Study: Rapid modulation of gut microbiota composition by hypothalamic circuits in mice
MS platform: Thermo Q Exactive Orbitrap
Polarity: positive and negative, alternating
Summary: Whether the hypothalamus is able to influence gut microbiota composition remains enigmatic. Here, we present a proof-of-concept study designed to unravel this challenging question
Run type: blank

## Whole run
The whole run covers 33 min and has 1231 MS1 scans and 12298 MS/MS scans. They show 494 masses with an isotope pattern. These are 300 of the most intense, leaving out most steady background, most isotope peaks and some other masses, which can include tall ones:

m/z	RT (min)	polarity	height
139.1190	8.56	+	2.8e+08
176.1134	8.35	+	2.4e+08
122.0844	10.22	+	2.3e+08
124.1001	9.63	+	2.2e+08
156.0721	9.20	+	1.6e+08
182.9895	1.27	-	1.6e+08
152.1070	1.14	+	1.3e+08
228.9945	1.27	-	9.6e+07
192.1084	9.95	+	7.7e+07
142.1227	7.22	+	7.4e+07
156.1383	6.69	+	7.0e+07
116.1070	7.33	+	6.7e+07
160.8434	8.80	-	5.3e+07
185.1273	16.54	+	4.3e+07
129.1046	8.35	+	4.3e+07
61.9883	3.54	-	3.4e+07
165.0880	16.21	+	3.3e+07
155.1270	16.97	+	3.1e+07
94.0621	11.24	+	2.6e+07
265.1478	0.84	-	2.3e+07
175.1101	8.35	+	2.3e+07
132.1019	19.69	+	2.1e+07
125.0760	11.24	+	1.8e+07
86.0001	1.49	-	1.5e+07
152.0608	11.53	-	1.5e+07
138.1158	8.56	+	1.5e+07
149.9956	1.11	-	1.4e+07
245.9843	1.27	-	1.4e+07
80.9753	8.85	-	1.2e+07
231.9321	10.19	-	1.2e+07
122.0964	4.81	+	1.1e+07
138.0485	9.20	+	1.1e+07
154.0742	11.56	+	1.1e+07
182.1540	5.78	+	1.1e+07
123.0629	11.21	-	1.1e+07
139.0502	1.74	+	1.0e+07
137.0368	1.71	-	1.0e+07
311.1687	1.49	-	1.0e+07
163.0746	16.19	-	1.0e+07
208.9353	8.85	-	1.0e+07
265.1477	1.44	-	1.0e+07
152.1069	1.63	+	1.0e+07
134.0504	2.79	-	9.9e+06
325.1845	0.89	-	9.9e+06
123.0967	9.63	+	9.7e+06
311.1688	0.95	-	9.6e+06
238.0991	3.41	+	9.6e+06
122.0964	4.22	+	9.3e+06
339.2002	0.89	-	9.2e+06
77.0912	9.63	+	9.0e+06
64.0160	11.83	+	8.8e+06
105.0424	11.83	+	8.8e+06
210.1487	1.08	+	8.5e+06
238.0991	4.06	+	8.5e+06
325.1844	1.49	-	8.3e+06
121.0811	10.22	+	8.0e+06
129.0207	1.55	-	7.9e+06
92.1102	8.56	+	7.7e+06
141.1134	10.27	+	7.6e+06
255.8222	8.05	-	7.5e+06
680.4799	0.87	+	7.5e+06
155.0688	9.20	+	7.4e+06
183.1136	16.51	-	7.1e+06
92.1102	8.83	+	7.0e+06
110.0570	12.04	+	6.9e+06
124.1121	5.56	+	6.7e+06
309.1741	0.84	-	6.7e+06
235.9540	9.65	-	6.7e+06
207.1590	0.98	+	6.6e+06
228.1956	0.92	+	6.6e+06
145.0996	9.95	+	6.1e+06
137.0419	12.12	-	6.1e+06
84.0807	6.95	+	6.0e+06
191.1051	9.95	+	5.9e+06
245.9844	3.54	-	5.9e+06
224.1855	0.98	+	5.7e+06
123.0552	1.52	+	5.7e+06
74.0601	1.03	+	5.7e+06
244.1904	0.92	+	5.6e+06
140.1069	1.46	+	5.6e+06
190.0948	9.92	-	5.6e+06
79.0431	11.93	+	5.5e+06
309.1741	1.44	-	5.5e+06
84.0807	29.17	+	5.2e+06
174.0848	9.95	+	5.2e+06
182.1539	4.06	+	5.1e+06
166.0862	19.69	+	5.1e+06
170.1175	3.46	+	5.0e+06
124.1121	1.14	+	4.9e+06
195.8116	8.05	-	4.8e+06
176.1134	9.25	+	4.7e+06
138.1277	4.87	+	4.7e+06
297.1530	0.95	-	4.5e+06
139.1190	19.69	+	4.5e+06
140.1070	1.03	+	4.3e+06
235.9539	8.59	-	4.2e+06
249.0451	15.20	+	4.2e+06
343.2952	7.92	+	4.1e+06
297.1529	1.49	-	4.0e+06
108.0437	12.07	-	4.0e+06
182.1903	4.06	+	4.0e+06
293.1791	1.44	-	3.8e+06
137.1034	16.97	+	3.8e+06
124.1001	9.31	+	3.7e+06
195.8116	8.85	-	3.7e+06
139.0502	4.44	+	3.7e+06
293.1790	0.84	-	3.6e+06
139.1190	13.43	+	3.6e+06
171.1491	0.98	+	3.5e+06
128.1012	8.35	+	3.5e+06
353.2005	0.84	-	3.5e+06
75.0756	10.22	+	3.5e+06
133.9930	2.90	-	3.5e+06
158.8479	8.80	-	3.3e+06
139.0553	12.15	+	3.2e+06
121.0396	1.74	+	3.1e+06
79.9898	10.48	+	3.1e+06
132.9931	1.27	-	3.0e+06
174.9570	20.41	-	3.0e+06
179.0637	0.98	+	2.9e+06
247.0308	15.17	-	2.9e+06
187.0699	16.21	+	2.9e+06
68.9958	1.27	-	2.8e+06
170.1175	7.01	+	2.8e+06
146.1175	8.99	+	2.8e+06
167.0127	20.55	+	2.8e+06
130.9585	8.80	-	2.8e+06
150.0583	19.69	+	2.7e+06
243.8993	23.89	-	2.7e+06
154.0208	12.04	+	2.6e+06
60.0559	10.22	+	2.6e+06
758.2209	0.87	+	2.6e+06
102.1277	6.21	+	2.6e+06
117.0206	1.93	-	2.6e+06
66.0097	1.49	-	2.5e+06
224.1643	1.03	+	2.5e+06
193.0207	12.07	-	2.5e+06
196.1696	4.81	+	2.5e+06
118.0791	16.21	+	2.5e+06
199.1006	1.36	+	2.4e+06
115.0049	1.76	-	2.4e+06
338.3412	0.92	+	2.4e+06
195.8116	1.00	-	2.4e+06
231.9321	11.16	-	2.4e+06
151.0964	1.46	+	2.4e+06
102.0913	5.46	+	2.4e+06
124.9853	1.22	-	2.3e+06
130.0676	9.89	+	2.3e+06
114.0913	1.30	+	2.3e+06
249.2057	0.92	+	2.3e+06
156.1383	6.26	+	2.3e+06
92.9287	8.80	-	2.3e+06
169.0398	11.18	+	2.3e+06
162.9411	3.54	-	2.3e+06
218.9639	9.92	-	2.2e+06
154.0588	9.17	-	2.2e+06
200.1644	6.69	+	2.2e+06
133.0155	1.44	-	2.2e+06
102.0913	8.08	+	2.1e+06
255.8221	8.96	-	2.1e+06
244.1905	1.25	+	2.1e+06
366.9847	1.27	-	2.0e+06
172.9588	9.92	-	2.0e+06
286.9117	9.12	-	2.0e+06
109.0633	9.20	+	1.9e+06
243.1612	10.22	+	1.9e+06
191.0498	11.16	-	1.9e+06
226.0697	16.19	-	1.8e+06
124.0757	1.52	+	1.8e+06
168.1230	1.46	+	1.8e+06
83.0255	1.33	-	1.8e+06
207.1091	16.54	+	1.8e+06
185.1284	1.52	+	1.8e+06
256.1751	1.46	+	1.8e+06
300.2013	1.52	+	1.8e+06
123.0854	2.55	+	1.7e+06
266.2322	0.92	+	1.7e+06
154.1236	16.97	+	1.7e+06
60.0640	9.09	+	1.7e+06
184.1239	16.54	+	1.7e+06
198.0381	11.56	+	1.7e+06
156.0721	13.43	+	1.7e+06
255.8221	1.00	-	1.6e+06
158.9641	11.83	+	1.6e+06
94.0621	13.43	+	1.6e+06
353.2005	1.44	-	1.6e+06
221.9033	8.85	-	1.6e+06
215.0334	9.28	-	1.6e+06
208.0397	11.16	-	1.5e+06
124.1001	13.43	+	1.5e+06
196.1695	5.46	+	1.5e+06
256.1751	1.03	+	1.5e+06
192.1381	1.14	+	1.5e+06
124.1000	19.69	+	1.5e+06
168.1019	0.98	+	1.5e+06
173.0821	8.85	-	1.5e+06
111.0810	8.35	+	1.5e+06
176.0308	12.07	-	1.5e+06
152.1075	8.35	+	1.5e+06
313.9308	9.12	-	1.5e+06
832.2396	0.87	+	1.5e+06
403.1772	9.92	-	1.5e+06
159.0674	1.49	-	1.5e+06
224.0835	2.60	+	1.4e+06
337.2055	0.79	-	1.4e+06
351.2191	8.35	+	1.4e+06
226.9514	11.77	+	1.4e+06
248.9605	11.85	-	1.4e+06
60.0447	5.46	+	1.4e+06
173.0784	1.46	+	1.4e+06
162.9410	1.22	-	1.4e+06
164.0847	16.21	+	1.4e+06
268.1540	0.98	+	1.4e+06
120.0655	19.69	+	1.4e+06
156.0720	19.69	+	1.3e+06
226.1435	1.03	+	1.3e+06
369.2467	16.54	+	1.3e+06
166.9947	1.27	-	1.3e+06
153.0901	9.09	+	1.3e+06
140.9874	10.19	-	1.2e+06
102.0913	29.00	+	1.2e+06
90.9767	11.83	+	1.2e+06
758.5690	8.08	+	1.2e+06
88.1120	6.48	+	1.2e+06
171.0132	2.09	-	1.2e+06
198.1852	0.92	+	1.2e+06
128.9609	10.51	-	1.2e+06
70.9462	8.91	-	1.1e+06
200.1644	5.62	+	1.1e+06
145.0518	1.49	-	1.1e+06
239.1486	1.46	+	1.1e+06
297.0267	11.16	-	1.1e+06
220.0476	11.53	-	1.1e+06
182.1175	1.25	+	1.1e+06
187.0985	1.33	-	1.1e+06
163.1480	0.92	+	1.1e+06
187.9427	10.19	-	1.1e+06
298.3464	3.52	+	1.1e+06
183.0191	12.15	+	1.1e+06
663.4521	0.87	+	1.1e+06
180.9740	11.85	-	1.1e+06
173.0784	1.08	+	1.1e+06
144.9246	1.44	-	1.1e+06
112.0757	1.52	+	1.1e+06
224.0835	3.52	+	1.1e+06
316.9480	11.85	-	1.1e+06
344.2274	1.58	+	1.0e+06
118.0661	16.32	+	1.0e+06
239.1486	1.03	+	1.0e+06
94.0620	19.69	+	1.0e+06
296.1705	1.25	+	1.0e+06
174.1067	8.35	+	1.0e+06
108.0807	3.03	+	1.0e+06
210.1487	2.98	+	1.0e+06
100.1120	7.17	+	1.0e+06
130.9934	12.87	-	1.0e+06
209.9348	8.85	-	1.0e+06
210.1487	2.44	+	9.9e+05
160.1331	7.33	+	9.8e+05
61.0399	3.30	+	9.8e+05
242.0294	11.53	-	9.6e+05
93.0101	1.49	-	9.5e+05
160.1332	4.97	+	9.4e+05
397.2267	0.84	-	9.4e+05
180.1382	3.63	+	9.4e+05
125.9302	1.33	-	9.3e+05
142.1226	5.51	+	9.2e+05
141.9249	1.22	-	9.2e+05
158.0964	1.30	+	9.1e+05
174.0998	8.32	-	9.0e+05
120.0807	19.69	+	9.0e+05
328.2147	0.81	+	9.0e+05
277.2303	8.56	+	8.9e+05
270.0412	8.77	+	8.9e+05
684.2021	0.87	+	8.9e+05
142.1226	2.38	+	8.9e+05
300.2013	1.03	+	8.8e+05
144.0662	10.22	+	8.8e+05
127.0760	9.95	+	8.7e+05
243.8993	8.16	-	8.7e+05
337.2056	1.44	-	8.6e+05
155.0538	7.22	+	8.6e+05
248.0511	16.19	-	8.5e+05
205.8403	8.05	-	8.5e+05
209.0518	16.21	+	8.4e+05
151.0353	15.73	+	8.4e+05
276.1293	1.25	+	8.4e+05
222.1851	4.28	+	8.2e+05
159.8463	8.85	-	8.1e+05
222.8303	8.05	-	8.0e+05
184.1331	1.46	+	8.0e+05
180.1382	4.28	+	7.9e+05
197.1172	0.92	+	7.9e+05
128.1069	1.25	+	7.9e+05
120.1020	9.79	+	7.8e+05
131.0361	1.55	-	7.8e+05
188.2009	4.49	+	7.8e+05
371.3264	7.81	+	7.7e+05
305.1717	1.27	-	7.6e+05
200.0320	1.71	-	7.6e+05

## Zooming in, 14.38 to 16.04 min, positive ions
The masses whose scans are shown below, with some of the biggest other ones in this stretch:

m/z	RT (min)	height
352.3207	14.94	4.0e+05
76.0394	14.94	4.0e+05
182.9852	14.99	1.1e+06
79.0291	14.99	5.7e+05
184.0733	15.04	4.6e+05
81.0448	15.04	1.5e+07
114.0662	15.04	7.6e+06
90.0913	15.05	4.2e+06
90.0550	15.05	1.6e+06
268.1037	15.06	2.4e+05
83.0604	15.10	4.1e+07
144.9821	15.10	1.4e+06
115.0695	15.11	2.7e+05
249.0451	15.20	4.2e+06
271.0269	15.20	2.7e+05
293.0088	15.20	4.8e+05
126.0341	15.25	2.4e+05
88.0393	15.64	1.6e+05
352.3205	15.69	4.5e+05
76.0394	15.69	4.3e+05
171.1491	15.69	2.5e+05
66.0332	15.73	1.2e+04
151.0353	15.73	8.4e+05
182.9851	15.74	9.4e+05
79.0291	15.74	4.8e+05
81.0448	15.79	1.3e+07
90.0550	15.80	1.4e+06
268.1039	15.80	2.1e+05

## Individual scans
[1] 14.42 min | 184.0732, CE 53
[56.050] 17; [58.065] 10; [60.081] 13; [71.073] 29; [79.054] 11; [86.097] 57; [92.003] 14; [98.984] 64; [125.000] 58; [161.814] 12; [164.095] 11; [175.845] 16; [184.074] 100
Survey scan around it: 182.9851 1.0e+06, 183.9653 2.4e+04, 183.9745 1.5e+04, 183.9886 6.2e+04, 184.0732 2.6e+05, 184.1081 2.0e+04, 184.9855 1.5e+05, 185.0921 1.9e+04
Composition C5H15NO4P+; not identified further.
Peak formulas, by exact mass:
- 56.050 C3H6N+
- 58.065 C3H8N+ loss of C2H7O4P
- 60.081 C3H10N+ loss of C2H5O4P
- 86.097 C5H12N+ loss of H3PO4
- 98.984 H4O4P+ loss of C5H11N
- 125.000 C2H6O4P+ loss of C3H9N
- 184.074 C5H15NO4P+ (precursor)

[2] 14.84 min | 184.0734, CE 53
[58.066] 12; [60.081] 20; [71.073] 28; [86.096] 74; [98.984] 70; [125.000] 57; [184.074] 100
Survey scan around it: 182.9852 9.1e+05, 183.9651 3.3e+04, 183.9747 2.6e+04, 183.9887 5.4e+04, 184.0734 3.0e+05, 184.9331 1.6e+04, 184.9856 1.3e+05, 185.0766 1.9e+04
C5H15NO4P, seen as [M]+; assigned to Phosphocholine, C[N+](C)(C)CCOP(=O)([O-])O.
Peak formulas, by exact mass:
- 58.066 C3H8N+ dimethyliminium
- 60.081 C3H10N+ protonated trimethylamine
- 86.096 C5H12N+ loss of H3PO4
- 98.984 H4O4P+ loss of C5H11N
- 125.000 C2H6O4P+ loss of C3H9N
- 184.074 C5H15NO4P+ (precursor)
Possible structures for C5H14NO4P [M]+ (probability):
- Phosphocholine, C[N+](C)(C)CCOP(=O)([O-])O: 95%
- something else: 5%

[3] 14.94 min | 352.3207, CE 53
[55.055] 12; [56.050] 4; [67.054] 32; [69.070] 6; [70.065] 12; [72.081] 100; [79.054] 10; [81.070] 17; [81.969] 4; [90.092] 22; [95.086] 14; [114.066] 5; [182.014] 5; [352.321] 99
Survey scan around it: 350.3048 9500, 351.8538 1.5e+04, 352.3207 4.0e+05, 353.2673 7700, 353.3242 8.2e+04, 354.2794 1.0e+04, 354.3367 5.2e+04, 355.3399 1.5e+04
Tentatively 2-(dimethylamino)ethyl (9Z,12Z)-octadeca-9,12-dienoate, CCCCCC=CCC=CCCCCCCCC(=O)OCCN(C)C or a related isomer (C22H41NO2, [M+H]+). Class: Fatty Acyls.
Peak formulas, by exact mass:
- 55.055 C4H7+
- 56.050 C3H6N+
- 67.054 C5H7+
- 69.070 C5H9+
- 70.065 C4H8N+
- 72.081 C4H10N+
- 79.054 C6H7+
- 81.070 C6H9+
- 90.092 C4H12NO+
- 95.086 C7H11+
- 352.321 C22H42NO2+ (precursor)

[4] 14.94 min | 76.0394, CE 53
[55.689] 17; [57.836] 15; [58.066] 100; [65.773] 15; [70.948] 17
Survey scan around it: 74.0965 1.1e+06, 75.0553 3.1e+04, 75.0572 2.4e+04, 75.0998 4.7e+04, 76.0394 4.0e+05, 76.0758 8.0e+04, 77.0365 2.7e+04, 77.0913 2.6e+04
Composition C2H6NO2+; not identified further. A better scan would help confirm this. Some main peaks are unassigned, so the spectrum may be mixed.

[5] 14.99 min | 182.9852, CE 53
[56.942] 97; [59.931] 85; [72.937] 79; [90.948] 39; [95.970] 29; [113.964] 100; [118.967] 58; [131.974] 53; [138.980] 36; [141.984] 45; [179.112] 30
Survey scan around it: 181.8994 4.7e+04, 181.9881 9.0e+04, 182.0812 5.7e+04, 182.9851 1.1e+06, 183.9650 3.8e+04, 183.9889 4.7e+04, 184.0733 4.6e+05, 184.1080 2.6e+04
Likely inorganic or metal-containing ion.

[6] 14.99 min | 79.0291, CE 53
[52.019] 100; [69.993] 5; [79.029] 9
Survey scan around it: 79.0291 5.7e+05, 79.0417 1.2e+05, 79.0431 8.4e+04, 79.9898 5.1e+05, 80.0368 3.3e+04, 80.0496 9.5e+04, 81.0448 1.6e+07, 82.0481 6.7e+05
C4H3N2+; most likely C4H2N2 as [M+H]+. No structure assigned. A better scan would help confirm this.
Peak formulas, by exact mass:
- 52.019 C3H2N+ loss of HCN
- 79.029 C4H3N2+ (precursor)
Possible structures for C4H2N2 [M+H]+ (probability):
- fumaronitrile, N#CC=CC#N: 10%
- something else: 90%

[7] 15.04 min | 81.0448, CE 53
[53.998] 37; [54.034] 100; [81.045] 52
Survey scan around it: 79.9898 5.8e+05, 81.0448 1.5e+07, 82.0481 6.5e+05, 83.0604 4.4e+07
C4H5N2+; most likely C4H4N2 as [M+H]+. No structure assigned.
Peak formulas, by exact mass:
- 54.034 C3H4N+ loss of HCN
- 81.045 C4H5N2+ (precursor)
Possible structures for C4H4N2 [M+H]+ (probability):
- Pyrimidine, c1cncnc1: 29%
- Pyridazine, c1ccnnc1: 7%
- Pyrazine, c1cnccn1: 7%
- something else: 57%

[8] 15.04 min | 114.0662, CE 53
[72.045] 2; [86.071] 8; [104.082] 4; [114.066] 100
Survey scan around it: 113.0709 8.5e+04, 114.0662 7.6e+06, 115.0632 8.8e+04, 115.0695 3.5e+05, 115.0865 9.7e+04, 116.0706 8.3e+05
[M+H]+ of C4H7N3O, probably Creatinine, CN1CC(=O)NC1=N.
Peak formulas, by exact mass:
- 72.045 C3H6NO+ loss of CH2N2
- 86.071 C3H8N3+ loss of CO
- 114.066 C4H8N3O+ (precursor)
Possible structures (probability):
- Creatinine, CN1CC(=O)NC1=N as [M+H]+: 71%
- Creatine, CN(CC(=O)O)C(=N)N as [M+H-H2O]+: 5%
- something else: 24%

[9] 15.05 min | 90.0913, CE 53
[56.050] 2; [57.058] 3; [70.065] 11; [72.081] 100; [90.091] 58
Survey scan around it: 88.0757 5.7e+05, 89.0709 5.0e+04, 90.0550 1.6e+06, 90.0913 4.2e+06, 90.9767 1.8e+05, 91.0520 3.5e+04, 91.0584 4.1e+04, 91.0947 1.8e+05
[M+H]+ of C4H11NO, probably Dimethylethanolamine, CN(C)CCO. Class: Organonitrogen compounds.
Peak formulas, by exact mass:
- 72.081 C4H10N+ loss of H2O
- 90.091 C4H12NO+ (precursor)
Possible structures for C4H11NO [M+H]+ (probability):
- Dimethylethanolamine, CN(C)CCO: 77%
- something else: 23%

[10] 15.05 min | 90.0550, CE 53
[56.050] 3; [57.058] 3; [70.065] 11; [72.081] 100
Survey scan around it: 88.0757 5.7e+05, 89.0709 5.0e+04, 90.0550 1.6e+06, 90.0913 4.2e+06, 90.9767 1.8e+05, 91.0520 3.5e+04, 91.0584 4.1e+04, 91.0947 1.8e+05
Composition C3H8NO2+; not identified further. Some main peaks are unassigned, so the spectrum may be mixed. The spectrum may be mixed.

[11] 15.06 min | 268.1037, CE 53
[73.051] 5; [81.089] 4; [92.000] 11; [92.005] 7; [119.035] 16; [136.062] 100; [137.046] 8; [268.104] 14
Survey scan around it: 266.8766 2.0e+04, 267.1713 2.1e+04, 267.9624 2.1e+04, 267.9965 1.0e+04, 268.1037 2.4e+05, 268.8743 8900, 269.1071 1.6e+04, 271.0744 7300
[M+H]+ of C10H13N5O4, probably Adenosine, Nc1ncnc2c1ncn2C1OC(CO)C(O)C1O. Class: Purine nucleosides.
Peak formulas, by exact mass:
- 92.000 C4N2O+•
- 119.035 C5H3N4+ loss of C5H11NO4
- 136.062 C5H6N5+ protonated adenine
- 137.046 C5H5N4O+ loss of C5H9NO3
- 268.104 C10H14N5O4+ (precursor)
Possible structures for C10H13N5O4 [M+H]+ (probability):
- Adenosine, Nc1ncnc2c1ncn2C1OC(CO)C(O)C1O: 83%
- something else: 17%

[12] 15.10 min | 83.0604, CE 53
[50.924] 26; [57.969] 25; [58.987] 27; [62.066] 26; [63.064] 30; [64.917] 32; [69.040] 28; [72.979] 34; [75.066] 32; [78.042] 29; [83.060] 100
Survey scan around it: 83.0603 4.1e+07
Composition C4H7N2+; not identified further. A better scan would help confirm this. Some main peaks are unassigned, so the spectrum may be mixed.

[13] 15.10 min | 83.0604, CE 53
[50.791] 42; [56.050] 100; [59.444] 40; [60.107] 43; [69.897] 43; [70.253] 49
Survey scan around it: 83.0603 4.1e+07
Composition C4H7N2+; not identified further. A better scan would help confirm this. Some main peaks are unassigned, so the spectrum may be mixed.

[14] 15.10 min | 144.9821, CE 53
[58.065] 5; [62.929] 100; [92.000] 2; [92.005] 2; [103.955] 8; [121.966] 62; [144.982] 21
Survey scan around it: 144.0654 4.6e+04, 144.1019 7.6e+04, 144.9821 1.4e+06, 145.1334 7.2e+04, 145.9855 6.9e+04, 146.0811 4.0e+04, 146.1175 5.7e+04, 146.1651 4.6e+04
Likely inorganic or metal-containing ion.

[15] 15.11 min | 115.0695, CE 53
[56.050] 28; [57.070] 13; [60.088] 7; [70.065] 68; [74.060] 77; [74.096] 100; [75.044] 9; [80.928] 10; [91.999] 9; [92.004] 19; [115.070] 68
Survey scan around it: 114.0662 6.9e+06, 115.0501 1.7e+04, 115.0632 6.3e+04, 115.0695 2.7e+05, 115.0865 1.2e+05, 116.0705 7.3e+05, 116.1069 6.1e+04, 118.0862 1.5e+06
Composition C4H8N3O+; not identified further. The selected precursor is its M+1 isotope peak.

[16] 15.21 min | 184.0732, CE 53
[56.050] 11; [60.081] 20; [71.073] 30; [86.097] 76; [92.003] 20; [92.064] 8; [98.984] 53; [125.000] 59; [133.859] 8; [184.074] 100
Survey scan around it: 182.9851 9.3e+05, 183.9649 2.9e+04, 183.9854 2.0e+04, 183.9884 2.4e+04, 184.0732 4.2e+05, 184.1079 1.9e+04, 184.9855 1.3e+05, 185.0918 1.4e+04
Composition C5H15NO4P+; not identified further.
Peak formulas, by exact mass:
- 56.050 C3H6N+
- 60.081 C3H10N+ loss of C2H5O4P
- 86.097 C5H12N+ loss of H3PO4
- 98.984 H4O4P+ loss of C5H11N
- 125.000 C2H6O4P+ loss of C3H9N
- 184.074 C5H15NO4P+ (precursor)

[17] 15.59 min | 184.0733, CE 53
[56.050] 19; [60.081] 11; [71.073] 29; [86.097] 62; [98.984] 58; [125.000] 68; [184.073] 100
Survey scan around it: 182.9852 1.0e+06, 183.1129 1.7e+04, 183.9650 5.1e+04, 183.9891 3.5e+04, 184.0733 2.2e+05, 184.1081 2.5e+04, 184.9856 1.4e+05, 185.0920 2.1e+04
C5H15NO4P, seen as [M]+; assigned to Phosphocholine, C[N+](C)(C)CCOP(=O)([O-])O.
Peak formulas, by exact mass:
- 56.050 C3H6N+
- 60.081 C3H10N+ protonated trimethylamine
- 86.097 C5H12N+ loss of H3PO4
- 98.984 H4O4P+ loss of C5H11N
- 125.000 C2H6O4P+ loss of C3H9N
- 184.073 C5H15NO4P+ (precursor)
Possible structures for C5H14NO4P [M]+ (probability):
- Phosphocholine, C[N+](C)(C)CCOP(=O)([O-])O: 95%
- something else: 5%

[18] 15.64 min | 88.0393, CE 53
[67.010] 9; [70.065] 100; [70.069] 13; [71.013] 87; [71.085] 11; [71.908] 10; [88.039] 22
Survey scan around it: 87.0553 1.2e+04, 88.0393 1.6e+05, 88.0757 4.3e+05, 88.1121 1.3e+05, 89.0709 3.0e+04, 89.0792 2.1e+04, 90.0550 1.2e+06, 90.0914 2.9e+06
Composition C3H6NO2+; not identified further. The spectrum may be mixed.

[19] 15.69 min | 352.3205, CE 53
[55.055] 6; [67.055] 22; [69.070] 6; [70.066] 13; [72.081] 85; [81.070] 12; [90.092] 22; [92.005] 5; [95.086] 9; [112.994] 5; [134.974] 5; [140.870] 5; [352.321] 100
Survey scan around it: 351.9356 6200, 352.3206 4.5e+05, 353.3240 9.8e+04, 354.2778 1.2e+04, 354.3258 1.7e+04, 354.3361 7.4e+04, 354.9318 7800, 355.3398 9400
Tentatively 2-(dimethylamino)ethyl (9Z,12Z)-octadeca-9,12-dienoate, CCCCCC=CCC=CCCCCCCCC(=O)OCCN(C)C or a related isomer (C22H41NO2, [M+H]+). Class: Fatty Acyls.
Peak formulas, by exact mass:
- 55.055 C4H7+
- 67.055 C5H7+
- 69.070 C5H9+
- 70.066 C4H8N+
- 72.081 C4H10N+
- 81.070 C6H9+
- 90.092 C4H12NO+
- 95.086 C7H11+
- 352.321 C22H42NO2+ (precursor)

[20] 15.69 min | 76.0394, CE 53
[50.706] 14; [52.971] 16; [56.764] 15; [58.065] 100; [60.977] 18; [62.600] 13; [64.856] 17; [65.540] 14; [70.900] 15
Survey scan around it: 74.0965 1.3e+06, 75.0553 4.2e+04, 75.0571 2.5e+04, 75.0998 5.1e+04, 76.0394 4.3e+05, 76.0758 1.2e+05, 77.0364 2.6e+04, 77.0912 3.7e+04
Ion formula probably C2H6NO2+. Some main peaks are unassigned, so the spectrum may be mixed.

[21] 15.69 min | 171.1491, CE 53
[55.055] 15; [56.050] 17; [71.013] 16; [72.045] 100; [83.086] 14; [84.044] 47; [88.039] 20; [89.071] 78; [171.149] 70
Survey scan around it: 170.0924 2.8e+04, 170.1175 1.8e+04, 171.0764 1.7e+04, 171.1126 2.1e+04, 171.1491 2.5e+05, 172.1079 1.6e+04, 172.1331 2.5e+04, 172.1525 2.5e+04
[M+H]+ of C9H18N2O; best candidate, uncertain: 3-Cyclohexyl-1,1-dimethylurea, CN(C)C(=O)NC1CCCCC1.
Peak formulas, by exact mass:
- 55.055 C4H7+ loss of C5H12N2O
- 56.050 C3H6N+ loss of C6H13NO
- 72.045 C3H6NO+ loss of C6H13N
- 83.086 C6H11+ loss of C3H8N2O
- 84.044 C4H6NO+ loss of C5H13N
- 89.071 C3H9N2O+ loss of C6H10
- 171.149 C9H19N2O+ (precursor)
Possible structures for C9H18N2O [M+H]+ (probability):
- 3-Cyclohexyl-1,1-dimethylurea, CN(C)C(=O)NC1CCCCC1: 58%
- N,N,4,4,6-pentamethyl-5,6-dihydro-1,3-oxazin-2-amine, CC1CC(C)(C)N=C(N(C)C)O1: 10%
- something else: 32%

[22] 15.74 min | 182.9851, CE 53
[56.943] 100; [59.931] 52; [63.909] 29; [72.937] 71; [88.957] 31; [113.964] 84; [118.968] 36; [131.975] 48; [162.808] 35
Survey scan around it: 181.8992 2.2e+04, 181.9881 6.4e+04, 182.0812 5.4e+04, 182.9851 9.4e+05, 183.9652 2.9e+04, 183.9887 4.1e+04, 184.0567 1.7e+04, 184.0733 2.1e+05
Likely inorganic or metal-containing ion.

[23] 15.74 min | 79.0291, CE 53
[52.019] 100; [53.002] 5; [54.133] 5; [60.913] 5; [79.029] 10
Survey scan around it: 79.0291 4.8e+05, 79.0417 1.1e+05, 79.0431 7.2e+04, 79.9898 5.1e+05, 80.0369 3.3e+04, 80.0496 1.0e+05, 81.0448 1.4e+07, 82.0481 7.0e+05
C4H3N2+; most likely C4H2N2 as [M+H]+. No structure assigned.
Peak formulas, by exact mass:
- 52.019 C3H2N+ loss of HCN
- 79.029 C4H3N2+ (precursor)

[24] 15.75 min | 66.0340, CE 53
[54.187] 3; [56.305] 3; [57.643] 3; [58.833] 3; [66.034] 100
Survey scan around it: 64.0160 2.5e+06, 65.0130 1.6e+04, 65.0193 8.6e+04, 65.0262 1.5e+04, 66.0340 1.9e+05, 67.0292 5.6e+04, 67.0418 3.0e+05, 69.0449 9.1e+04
Ion formula probably C4H4N+. This ion alone may not settle the call.

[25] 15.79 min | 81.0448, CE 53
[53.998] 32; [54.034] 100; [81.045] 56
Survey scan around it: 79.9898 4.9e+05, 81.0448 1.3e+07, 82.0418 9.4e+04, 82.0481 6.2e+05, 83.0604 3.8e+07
C4H5N2+; most likely C4H4N2 as [M+H]+. No structure assigned.
Peak formulas, by exact mass:
- 54.034 C3H4N+ loss of HCN
- 81.045 C4H5N2+ (precursor)
Possible structures for C4H4N2 [M+H]+ (probability):
- Pyrimidine, c1cncnc1: 29%
- Pyridazine, c1ccnnc1: 7%
- Pyrazine, c1cnccn1: 7%
- something else: 57%

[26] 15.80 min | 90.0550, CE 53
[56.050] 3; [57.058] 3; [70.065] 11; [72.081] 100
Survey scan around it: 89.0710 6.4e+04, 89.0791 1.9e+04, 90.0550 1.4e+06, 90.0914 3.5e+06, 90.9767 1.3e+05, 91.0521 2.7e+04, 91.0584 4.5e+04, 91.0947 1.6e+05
Composition C3H8NO2+; not identified further. Some main peaks are unassigned, so the spectrum may be mixed. The spectrum may be mixed.

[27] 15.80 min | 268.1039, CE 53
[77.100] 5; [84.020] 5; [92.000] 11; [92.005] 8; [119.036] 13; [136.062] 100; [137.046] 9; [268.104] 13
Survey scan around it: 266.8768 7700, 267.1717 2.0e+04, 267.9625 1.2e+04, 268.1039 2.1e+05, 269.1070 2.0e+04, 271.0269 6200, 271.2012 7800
[M+H]+ of C10H13N5O4, probably Adenosine, Nc1ncnc2c1ncn2C1OC(CO)C(O)C1O. Class: Purine nucleosides.
Peak formulas, by exact mass:
- 92.000 C4N2O+•
- 119.036 C5H3N4+ loss of C5H11NO4
- 136.062 C5H6N5+ protonated adenine
- 137.046 C5H5N4O+ loss of C5H9NO3
- 268.104 C10H14N5O4+ (precursor)
Possible structures for C10H13N5O4 [M+H]+ (probability):
- Adenosine, Nc1ncnc2c1ncn2C1OC(CO)C(O)C1O: 83%
- something else: 17%

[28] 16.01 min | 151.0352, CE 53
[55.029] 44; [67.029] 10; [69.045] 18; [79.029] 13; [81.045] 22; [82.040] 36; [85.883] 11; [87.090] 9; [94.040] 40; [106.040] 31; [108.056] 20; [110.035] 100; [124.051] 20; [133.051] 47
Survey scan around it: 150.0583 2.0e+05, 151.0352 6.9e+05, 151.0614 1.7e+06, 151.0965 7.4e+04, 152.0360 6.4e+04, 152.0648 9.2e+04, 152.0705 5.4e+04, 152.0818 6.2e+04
Unknown. The spectrum may be mixed.

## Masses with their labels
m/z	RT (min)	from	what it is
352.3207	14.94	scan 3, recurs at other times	tentatively 2-(dimethylamino)ethyl (9Z,12Z)-octadeca-9,12-dienoate or an isomer, C22H41NO2 [M+H]+ (perhaps background, or a peak's tail)
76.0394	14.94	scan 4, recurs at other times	probably C2H6NO2+ (the spectrum may be mixed) (perhaps background, or a peak's tail)
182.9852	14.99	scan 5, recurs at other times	probably an inorganic or metal-containing ion (perhaps background, or a peak's tail)
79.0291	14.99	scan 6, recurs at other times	probably C4H2N2 [M+H]+ (perhaps background, or a peak's tail)
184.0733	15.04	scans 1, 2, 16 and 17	Phosphocholine, C5H15NO4P [M]+
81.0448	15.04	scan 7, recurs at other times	probably C4H4N2 [M+H]+ (perhaps background, or a peak's tail)
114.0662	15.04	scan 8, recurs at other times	likely Creatinine, C4H7N3O [M+H]+ (perhaps background, or a peak's tail)
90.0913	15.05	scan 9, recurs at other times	likely Dimethylethanolamine, C4H11NO [M+H]+ (perhaps background, or a peak's tail)
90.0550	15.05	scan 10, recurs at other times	probably C3H8NO2+ (the spectrum may be mixed) (perhaps background, or a peak's tail)
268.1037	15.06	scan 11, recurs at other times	likely Adenosine, C10H13N5O4 [M+H]+ (perhaps background, or a peak's tail)
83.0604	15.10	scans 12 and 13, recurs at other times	probably C4H7N2+ (the spectrum may be mixed) (perhaps background, or a peak's tail)
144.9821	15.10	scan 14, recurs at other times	probably an inorganic or metal-containing ion (perhaps background, or a peak's tail)
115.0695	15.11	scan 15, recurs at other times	perhaps an isotope peak of C4H8N3O+ (perhaps background, or a peak's tail)
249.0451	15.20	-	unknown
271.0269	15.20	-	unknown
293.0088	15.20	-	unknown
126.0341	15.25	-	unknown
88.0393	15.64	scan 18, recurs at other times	probably C3H6NO2+ (the spectrum may be mixed) (perhaps background, or a peak's tail)
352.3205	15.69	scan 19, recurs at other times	tentatively 2-(dimethylamino)ethyl (9Z,12Z)-octadeca-9,12-dienoate or an isomer, C22H41NO2 [M+H]+ (perhaps background, or a peak's tail)
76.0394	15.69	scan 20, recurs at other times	tentatively C2H6NO2+ (the spectrum may be mixed) (perhaps background, or a peak's tail)
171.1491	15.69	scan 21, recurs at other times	tentatively 3-Cyclohexyl-1,1-dimethylurea, C9H18N2O [M+H]+ (perhaps background, or a peak's tail)
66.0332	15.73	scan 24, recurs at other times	tentatively C4H4N+ (perhaps background, or a peak's tail)
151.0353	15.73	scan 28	unknown
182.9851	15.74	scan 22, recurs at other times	probably an inorganic or metal-containing ion (perhaps background, or a peak's tail)
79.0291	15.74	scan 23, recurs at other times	probably C4H2N2 [M+H]+ (perhaps background, or a peak's tail)
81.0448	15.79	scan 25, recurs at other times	probably C4H4N2 [M+H]+ (perhaps background, or a peak's tail)
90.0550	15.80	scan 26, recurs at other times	probably C3H8NO2+ (the spectrum may be mixed) (perhaps background, or a peak's tail)
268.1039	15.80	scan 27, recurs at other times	likely Adenosine, C10H13N5O4 [M+H]+ (perhaps background, or a peak's tail)